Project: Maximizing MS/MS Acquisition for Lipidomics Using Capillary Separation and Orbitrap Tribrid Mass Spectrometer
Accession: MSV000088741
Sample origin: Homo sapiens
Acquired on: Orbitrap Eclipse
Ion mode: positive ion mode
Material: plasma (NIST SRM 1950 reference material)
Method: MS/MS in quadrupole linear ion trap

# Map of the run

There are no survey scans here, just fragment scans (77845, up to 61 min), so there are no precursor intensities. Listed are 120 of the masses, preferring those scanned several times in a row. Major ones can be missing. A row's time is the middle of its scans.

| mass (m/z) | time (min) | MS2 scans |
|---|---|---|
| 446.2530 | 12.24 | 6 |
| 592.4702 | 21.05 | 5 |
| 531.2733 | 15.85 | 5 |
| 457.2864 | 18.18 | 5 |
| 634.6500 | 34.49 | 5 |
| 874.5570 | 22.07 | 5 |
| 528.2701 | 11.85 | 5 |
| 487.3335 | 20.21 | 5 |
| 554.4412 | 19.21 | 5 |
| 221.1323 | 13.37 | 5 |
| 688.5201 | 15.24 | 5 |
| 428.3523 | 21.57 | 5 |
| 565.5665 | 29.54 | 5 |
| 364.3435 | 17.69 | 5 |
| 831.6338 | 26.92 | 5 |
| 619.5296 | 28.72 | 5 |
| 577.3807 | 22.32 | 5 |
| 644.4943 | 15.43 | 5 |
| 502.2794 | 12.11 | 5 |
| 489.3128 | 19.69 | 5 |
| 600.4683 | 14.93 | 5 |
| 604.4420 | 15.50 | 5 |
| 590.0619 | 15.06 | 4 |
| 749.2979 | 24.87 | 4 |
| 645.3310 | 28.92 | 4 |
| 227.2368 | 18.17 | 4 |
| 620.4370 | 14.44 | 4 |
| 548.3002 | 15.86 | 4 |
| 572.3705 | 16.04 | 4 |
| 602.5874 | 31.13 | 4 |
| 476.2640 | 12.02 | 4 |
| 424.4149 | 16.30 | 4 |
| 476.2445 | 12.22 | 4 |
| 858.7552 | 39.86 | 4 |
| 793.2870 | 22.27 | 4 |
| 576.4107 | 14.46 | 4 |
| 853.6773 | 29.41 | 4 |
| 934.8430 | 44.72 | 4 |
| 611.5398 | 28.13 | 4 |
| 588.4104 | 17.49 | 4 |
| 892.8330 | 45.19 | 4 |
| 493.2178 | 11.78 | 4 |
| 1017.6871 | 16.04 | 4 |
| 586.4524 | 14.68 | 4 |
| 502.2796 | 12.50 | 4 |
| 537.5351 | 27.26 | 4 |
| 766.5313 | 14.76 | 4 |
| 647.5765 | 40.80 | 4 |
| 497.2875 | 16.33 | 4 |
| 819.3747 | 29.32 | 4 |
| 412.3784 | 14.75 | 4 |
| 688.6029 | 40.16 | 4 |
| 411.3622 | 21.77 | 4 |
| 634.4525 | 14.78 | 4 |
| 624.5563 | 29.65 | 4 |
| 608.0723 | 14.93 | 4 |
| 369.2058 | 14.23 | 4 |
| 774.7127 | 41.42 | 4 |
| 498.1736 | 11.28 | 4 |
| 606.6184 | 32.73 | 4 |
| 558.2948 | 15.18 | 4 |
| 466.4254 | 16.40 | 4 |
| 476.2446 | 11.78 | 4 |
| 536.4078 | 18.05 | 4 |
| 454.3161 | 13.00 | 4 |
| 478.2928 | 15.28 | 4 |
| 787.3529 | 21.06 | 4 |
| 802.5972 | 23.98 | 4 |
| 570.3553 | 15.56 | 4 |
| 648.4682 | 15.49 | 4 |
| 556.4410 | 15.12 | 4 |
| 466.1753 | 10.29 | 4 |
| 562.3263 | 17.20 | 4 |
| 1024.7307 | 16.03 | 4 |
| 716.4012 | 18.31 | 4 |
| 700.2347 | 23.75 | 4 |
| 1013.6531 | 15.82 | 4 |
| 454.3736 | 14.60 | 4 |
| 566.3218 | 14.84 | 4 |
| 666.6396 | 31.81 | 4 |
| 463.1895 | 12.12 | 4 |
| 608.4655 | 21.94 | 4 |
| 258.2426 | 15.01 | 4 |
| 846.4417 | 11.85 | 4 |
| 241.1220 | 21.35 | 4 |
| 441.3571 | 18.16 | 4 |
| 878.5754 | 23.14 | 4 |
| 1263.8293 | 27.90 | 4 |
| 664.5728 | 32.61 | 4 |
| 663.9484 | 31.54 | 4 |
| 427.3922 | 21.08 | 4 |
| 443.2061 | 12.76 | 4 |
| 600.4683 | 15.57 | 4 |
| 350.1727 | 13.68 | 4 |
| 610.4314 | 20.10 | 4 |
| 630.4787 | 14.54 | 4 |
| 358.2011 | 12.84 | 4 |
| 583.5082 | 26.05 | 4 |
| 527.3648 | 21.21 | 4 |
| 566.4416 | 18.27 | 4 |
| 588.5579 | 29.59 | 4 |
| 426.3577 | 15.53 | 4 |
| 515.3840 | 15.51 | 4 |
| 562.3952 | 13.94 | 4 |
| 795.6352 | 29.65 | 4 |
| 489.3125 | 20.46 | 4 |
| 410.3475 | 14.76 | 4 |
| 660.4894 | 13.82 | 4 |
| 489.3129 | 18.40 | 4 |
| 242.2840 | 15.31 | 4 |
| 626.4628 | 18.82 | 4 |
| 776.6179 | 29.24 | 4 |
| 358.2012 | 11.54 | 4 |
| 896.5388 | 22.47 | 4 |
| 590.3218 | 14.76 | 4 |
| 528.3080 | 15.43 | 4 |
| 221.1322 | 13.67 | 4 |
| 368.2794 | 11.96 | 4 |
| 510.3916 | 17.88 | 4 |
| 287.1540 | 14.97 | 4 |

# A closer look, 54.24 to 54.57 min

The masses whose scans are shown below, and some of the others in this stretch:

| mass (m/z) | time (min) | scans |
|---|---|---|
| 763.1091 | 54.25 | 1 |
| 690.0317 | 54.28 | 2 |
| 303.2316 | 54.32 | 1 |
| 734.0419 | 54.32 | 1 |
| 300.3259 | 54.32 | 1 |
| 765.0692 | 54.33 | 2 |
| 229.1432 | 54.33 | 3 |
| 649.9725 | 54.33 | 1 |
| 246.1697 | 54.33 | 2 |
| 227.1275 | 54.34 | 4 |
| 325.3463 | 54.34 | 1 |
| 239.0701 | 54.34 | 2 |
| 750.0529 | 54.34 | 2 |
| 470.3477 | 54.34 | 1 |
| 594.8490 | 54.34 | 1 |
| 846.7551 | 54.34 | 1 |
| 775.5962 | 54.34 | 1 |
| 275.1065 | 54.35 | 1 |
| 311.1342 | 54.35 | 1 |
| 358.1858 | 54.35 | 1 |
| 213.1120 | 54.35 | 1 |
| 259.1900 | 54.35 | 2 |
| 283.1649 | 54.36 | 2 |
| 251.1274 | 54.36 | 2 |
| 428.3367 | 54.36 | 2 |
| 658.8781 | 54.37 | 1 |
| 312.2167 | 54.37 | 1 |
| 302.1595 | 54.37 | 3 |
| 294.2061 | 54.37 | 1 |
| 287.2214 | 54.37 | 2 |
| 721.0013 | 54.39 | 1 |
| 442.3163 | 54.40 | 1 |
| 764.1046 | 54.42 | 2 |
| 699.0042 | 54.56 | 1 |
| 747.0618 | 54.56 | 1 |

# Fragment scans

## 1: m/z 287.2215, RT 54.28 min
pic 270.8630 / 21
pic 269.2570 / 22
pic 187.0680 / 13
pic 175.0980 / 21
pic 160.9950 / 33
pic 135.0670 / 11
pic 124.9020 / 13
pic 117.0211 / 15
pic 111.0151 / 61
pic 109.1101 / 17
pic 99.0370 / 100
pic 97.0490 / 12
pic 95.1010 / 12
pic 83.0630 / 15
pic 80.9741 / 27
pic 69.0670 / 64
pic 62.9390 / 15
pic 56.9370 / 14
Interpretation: Ion formula probably C16H31O4+. Much of the strong signal is not assigned to this ion.

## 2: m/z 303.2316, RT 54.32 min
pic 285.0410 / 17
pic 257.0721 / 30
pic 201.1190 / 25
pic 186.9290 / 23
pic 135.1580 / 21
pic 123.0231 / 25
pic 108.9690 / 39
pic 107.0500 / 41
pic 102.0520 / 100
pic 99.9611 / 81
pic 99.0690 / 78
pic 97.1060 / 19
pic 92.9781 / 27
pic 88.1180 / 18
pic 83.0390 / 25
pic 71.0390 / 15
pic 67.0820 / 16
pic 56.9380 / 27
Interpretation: Ion formula probably C20H31O2+. Much of the strong signal is not assigned to this ion.

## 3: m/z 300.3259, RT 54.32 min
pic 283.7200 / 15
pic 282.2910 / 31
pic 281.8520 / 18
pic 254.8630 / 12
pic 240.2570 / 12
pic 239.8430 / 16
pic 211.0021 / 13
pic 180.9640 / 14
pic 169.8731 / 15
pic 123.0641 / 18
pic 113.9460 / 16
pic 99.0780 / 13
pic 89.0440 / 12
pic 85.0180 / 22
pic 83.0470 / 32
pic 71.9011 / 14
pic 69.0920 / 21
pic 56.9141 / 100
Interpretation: No confident match or formula.

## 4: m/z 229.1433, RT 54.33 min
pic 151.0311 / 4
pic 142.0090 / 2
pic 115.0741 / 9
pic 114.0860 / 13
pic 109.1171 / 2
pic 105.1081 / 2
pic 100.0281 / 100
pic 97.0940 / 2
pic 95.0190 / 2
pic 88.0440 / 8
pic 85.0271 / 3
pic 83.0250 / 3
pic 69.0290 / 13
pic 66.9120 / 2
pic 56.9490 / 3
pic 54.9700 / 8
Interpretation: Ion formula probably C12H21O4+. This ion alone may not settle the call. Much of the strong signal is not assigned to this ion.

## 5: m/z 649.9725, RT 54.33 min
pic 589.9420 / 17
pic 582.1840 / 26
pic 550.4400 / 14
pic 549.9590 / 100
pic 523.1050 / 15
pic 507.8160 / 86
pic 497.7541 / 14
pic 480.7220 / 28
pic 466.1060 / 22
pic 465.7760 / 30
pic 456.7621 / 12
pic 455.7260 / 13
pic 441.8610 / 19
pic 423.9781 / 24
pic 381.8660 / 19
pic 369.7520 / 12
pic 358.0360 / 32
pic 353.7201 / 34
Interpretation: Likely inorganic or metal-containing ion. Estimated probability 0.65.

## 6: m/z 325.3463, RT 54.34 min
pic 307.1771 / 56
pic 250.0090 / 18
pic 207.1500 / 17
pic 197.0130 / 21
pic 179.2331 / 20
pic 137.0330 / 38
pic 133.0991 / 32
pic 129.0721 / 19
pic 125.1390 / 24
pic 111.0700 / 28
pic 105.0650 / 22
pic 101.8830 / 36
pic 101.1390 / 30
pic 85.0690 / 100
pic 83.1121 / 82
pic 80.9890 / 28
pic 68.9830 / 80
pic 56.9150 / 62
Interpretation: Not annotated.

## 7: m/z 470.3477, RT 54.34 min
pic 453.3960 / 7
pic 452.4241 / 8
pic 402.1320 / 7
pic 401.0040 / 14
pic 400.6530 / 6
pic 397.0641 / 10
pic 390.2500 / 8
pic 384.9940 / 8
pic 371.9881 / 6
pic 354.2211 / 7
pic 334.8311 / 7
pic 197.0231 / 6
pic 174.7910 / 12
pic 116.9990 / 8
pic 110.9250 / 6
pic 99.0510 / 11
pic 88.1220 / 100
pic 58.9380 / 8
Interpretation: Ion formula probably C26H48NO6+. Much of the strong signal is not assigned to this ion.

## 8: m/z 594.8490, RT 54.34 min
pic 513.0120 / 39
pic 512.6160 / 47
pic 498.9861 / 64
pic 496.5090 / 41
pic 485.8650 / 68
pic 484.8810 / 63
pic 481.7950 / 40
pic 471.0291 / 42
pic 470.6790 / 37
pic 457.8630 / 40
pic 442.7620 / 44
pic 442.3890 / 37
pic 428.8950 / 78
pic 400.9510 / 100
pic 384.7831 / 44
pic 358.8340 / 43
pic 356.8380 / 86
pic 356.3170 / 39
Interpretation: Likely inorganic or metal-containing ion. Estimated probability 0.65.

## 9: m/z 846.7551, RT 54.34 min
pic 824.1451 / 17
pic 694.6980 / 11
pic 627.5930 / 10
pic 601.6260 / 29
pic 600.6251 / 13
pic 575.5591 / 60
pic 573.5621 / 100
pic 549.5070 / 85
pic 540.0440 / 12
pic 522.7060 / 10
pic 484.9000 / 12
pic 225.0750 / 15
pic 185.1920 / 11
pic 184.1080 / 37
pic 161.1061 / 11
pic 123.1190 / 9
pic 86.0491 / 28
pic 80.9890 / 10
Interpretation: Ion formula probably C53H100NO6+.

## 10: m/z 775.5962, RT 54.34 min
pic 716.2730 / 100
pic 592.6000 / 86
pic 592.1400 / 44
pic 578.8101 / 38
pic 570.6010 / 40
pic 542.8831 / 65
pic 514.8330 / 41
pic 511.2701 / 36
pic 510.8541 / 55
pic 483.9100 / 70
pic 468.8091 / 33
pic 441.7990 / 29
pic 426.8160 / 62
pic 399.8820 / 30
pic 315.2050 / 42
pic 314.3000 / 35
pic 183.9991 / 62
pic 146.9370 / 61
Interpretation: Ion formula probably C42H84N2O8P+. Much of the strong signal is not assigned to this ion.

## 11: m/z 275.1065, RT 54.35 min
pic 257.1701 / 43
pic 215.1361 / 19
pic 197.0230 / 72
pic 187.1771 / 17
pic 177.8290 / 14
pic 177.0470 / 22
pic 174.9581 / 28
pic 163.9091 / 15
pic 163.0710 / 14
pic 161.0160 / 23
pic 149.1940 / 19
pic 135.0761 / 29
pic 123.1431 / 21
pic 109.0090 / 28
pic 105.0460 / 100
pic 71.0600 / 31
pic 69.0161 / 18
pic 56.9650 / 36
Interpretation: Unassigned.

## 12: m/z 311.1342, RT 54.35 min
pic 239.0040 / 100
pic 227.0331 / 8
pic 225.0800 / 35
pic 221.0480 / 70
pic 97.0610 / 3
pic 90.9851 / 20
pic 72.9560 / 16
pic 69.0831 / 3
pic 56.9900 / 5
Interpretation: Likely siloxane background ion. A better scan would help confirm this. Estimated probability 0.93.

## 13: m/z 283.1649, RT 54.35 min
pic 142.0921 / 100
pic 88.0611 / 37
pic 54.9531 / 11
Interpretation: Ion formula probably C14H23N2O4+. A better scan would help confirm this. Much of the strong signal is not assigned to this ion.

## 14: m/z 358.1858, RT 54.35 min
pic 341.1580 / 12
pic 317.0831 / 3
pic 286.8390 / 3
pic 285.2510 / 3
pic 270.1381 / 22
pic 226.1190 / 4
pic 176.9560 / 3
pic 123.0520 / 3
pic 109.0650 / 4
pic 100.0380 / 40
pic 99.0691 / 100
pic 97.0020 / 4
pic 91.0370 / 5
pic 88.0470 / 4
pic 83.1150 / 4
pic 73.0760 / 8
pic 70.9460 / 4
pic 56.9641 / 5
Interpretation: Ion formula probably C17H28NO7+. A better scan would help confirm this.

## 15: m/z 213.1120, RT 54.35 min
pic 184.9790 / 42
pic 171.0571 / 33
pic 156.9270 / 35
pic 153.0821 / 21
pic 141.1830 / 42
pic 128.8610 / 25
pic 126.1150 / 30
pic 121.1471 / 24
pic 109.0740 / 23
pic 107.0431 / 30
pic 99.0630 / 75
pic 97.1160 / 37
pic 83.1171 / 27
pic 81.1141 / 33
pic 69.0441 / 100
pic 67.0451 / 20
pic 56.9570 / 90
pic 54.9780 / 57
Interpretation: Unassigned.

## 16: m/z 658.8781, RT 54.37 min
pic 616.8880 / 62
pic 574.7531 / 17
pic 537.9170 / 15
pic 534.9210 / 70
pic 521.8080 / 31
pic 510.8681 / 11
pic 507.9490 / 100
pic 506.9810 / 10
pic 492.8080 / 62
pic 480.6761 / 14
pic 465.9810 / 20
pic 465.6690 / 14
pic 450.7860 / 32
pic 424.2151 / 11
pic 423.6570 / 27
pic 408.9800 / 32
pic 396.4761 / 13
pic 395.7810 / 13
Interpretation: Likely inorganic or metal-containing ion. Estimated probability 0.65.

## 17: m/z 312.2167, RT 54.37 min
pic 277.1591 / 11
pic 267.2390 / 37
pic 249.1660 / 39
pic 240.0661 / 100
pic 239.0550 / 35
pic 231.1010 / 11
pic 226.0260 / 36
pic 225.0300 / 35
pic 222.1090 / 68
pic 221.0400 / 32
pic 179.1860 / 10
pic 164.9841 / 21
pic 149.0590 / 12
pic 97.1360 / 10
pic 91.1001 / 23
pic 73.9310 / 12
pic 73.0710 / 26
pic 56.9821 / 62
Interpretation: Ion formula probably C17H30NO4+. Much of the strong signal is not assigned to this ion.

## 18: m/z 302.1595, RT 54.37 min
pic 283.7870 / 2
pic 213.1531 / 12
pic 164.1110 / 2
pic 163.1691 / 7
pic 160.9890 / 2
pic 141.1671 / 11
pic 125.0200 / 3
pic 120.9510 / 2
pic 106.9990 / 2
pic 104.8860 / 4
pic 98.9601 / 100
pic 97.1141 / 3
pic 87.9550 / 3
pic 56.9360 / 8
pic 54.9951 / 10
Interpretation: Ion formula C14H24NO6+; adduct and structure open. A better scan would help confirm this. Much of the strong signal is not assigned to this ion.

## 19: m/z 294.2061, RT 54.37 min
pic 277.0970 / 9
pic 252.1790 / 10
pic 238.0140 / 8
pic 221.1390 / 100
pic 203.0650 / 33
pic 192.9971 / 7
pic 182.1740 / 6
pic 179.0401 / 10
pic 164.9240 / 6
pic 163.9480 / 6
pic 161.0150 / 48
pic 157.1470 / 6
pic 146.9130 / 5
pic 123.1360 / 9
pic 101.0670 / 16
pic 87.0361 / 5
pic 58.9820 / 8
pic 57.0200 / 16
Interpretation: Ion formula probably C17H28NO3+.

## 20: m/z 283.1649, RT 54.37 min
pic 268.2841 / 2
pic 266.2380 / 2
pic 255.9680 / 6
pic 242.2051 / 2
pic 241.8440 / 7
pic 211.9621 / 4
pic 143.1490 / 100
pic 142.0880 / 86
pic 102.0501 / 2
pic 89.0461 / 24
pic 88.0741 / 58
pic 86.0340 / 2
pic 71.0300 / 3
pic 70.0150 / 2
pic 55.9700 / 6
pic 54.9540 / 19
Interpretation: Ion formula probably C14H23N2O4+. A better scan would help confirm this. Much of the strong signal is not assigned to this ion.

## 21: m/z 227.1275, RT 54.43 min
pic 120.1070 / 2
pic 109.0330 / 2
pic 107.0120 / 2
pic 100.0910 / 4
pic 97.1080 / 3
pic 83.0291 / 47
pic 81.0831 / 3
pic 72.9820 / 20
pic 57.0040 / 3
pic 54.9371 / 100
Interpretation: Ion formula C12H19O4+; adduct and structure open. A better scan would help confirm this. Much of the strong signal is not assigned to this ion.

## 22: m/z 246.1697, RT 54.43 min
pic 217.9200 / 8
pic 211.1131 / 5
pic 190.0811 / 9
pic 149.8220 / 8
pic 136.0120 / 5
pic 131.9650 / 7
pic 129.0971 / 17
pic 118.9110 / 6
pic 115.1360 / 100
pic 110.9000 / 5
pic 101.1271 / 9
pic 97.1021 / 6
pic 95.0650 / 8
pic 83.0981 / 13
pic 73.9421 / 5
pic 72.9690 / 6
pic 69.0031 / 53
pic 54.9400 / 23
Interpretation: Ion formula probably C12H24NO4+.

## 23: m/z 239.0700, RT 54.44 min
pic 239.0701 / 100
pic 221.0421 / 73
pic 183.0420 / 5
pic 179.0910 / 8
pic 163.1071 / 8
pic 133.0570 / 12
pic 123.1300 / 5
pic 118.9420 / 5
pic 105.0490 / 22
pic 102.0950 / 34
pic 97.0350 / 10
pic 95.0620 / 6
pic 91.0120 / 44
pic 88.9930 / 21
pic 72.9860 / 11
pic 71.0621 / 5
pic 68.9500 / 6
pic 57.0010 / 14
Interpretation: No annotation.

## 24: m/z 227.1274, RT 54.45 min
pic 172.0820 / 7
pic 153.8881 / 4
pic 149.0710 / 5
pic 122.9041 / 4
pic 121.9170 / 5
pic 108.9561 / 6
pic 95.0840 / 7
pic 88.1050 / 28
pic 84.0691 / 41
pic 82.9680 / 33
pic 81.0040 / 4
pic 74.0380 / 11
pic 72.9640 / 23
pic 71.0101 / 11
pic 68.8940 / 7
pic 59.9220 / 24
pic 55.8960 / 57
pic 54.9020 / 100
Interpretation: Ion formula probably C12H19O4+. A better scan would help confirm this. Much of the strong signal is not assigned to this ion.

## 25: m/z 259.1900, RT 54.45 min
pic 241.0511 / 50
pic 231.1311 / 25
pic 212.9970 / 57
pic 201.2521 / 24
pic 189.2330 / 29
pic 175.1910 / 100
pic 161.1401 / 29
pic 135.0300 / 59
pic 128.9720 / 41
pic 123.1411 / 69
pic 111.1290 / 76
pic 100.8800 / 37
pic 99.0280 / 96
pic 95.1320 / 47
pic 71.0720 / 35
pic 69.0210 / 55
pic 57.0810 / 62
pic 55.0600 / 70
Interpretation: Unassigned.

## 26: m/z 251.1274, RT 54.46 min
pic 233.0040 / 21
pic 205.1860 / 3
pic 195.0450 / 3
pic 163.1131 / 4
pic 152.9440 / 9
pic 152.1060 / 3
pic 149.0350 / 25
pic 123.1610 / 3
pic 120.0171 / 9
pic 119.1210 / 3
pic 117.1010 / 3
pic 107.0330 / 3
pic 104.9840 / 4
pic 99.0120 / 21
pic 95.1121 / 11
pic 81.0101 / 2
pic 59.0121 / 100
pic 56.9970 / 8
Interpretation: Ion formula probably C14H19O4+. Estimated probability 0.54.
Peak assignments: 56.9970 C2HO2+; 59.0121 C2H3O2+

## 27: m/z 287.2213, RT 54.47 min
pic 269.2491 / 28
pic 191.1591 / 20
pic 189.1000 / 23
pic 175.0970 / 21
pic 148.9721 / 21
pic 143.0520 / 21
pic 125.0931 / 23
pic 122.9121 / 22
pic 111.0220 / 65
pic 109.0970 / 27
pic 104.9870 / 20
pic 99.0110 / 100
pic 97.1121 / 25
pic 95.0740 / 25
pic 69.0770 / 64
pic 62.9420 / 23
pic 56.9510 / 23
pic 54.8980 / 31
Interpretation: Ion formula probably C16H31O4+. A better scan would help confirm this. Much of the strong signal is not assigned to this ion.

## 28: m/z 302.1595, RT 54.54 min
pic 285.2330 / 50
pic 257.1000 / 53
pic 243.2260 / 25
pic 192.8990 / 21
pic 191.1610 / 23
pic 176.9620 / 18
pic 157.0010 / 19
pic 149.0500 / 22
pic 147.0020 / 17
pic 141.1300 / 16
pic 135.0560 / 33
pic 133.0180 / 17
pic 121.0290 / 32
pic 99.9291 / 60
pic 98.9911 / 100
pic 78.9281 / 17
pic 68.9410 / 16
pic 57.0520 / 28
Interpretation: Ion formula probably C14H24NO6+. A better scan would help confirm this. Much of the strong signal is not assigned to this ion.

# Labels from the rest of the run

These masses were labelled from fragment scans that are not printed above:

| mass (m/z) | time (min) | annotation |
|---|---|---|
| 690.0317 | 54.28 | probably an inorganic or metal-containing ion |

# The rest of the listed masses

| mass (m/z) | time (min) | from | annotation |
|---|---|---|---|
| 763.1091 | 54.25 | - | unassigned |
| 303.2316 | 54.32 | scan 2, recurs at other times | tentatively C20H31O2+ (the spectrum may be mixed) (perhaps background, or a peak's tail) |
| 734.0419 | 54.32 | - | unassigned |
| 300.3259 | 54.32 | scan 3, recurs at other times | unassigned (perhaps background, or a peak's tail) |
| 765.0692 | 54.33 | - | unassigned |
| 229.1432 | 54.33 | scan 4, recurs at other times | tentatively C12H21O4+ (the spectrum may be mixed) (perhaps background, or a peak's tail) |
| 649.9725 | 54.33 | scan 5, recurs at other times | probably an inorganic or metal-containing ion (perhaps background, or a peak's tail) |
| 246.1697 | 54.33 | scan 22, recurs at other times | tentatively C12H24NO4+ (perhaps background, or a peak's tail) |
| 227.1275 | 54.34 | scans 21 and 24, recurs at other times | probably C12H19O4+ (the spectrum may be mixed) (perhaps background, or a peak's tail) |
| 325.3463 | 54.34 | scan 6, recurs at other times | unassigned (perhaps background, or a peak's tail) |
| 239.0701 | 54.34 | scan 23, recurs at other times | unassigned (perhaps background, or a peak's tail) |
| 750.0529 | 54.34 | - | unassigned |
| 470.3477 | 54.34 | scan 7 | tentatively C26H48NO6+ (the spectrum may be mixed) |
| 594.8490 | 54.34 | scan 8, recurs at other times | probably an inorganic or metal-containing ion (perhaps background, or a peak's tail) |
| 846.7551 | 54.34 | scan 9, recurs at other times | tentatively C53H100NO6+ (perhaps background, or a peak's tail) |
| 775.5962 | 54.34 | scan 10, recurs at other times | tentatively C42H84N2O8P+ (the spectrum may be mixed) (perhaps background, or a peak's tail) |
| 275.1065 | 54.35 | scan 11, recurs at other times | unassigned (perhaps background, or a peak's tail) |
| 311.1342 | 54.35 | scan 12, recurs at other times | probably a siloxane background ion (perhaps background, or a peak's tail) |
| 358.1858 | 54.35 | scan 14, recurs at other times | tentatively C17H28NO7+ (perhaps background, or a peak's tail) |
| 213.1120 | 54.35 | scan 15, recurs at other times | unassigned (perhaps background, or a peak's tail) |
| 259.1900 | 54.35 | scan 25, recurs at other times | unassigned (perhaps background, or a peak's tail) |
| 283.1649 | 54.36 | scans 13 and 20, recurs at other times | tentatively C14H23N2O4+ (the spectrum may be mixed) (perhaps background, or a peak's tail) |
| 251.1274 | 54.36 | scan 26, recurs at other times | tentatively C14H19O4+ (perhaps background, or a peak's tail) |
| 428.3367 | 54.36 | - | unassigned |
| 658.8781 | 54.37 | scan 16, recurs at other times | probably an inorganic or metal-containing ion (perhaps background, or a peak's tail) |
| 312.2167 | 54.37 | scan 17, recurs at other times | tentatively C17H30NO4+ (the spectrum may be mixed) (perhaps background, or a peak's tail) |
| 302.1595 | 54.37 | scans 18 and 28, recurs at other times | probably C14H24NO6+ (the spectrum may be mixed) (perhaps background, or a peak's tail) |
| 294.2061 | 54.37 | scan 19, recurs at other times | tentatively C17H28NO3+ (perhaps background, or a peak's tail) |
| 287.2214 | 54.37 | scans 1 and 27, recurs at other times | tentatively C16H31O4+ (the spectrum may be mixed) (perhaps background, or a peak's tail) |
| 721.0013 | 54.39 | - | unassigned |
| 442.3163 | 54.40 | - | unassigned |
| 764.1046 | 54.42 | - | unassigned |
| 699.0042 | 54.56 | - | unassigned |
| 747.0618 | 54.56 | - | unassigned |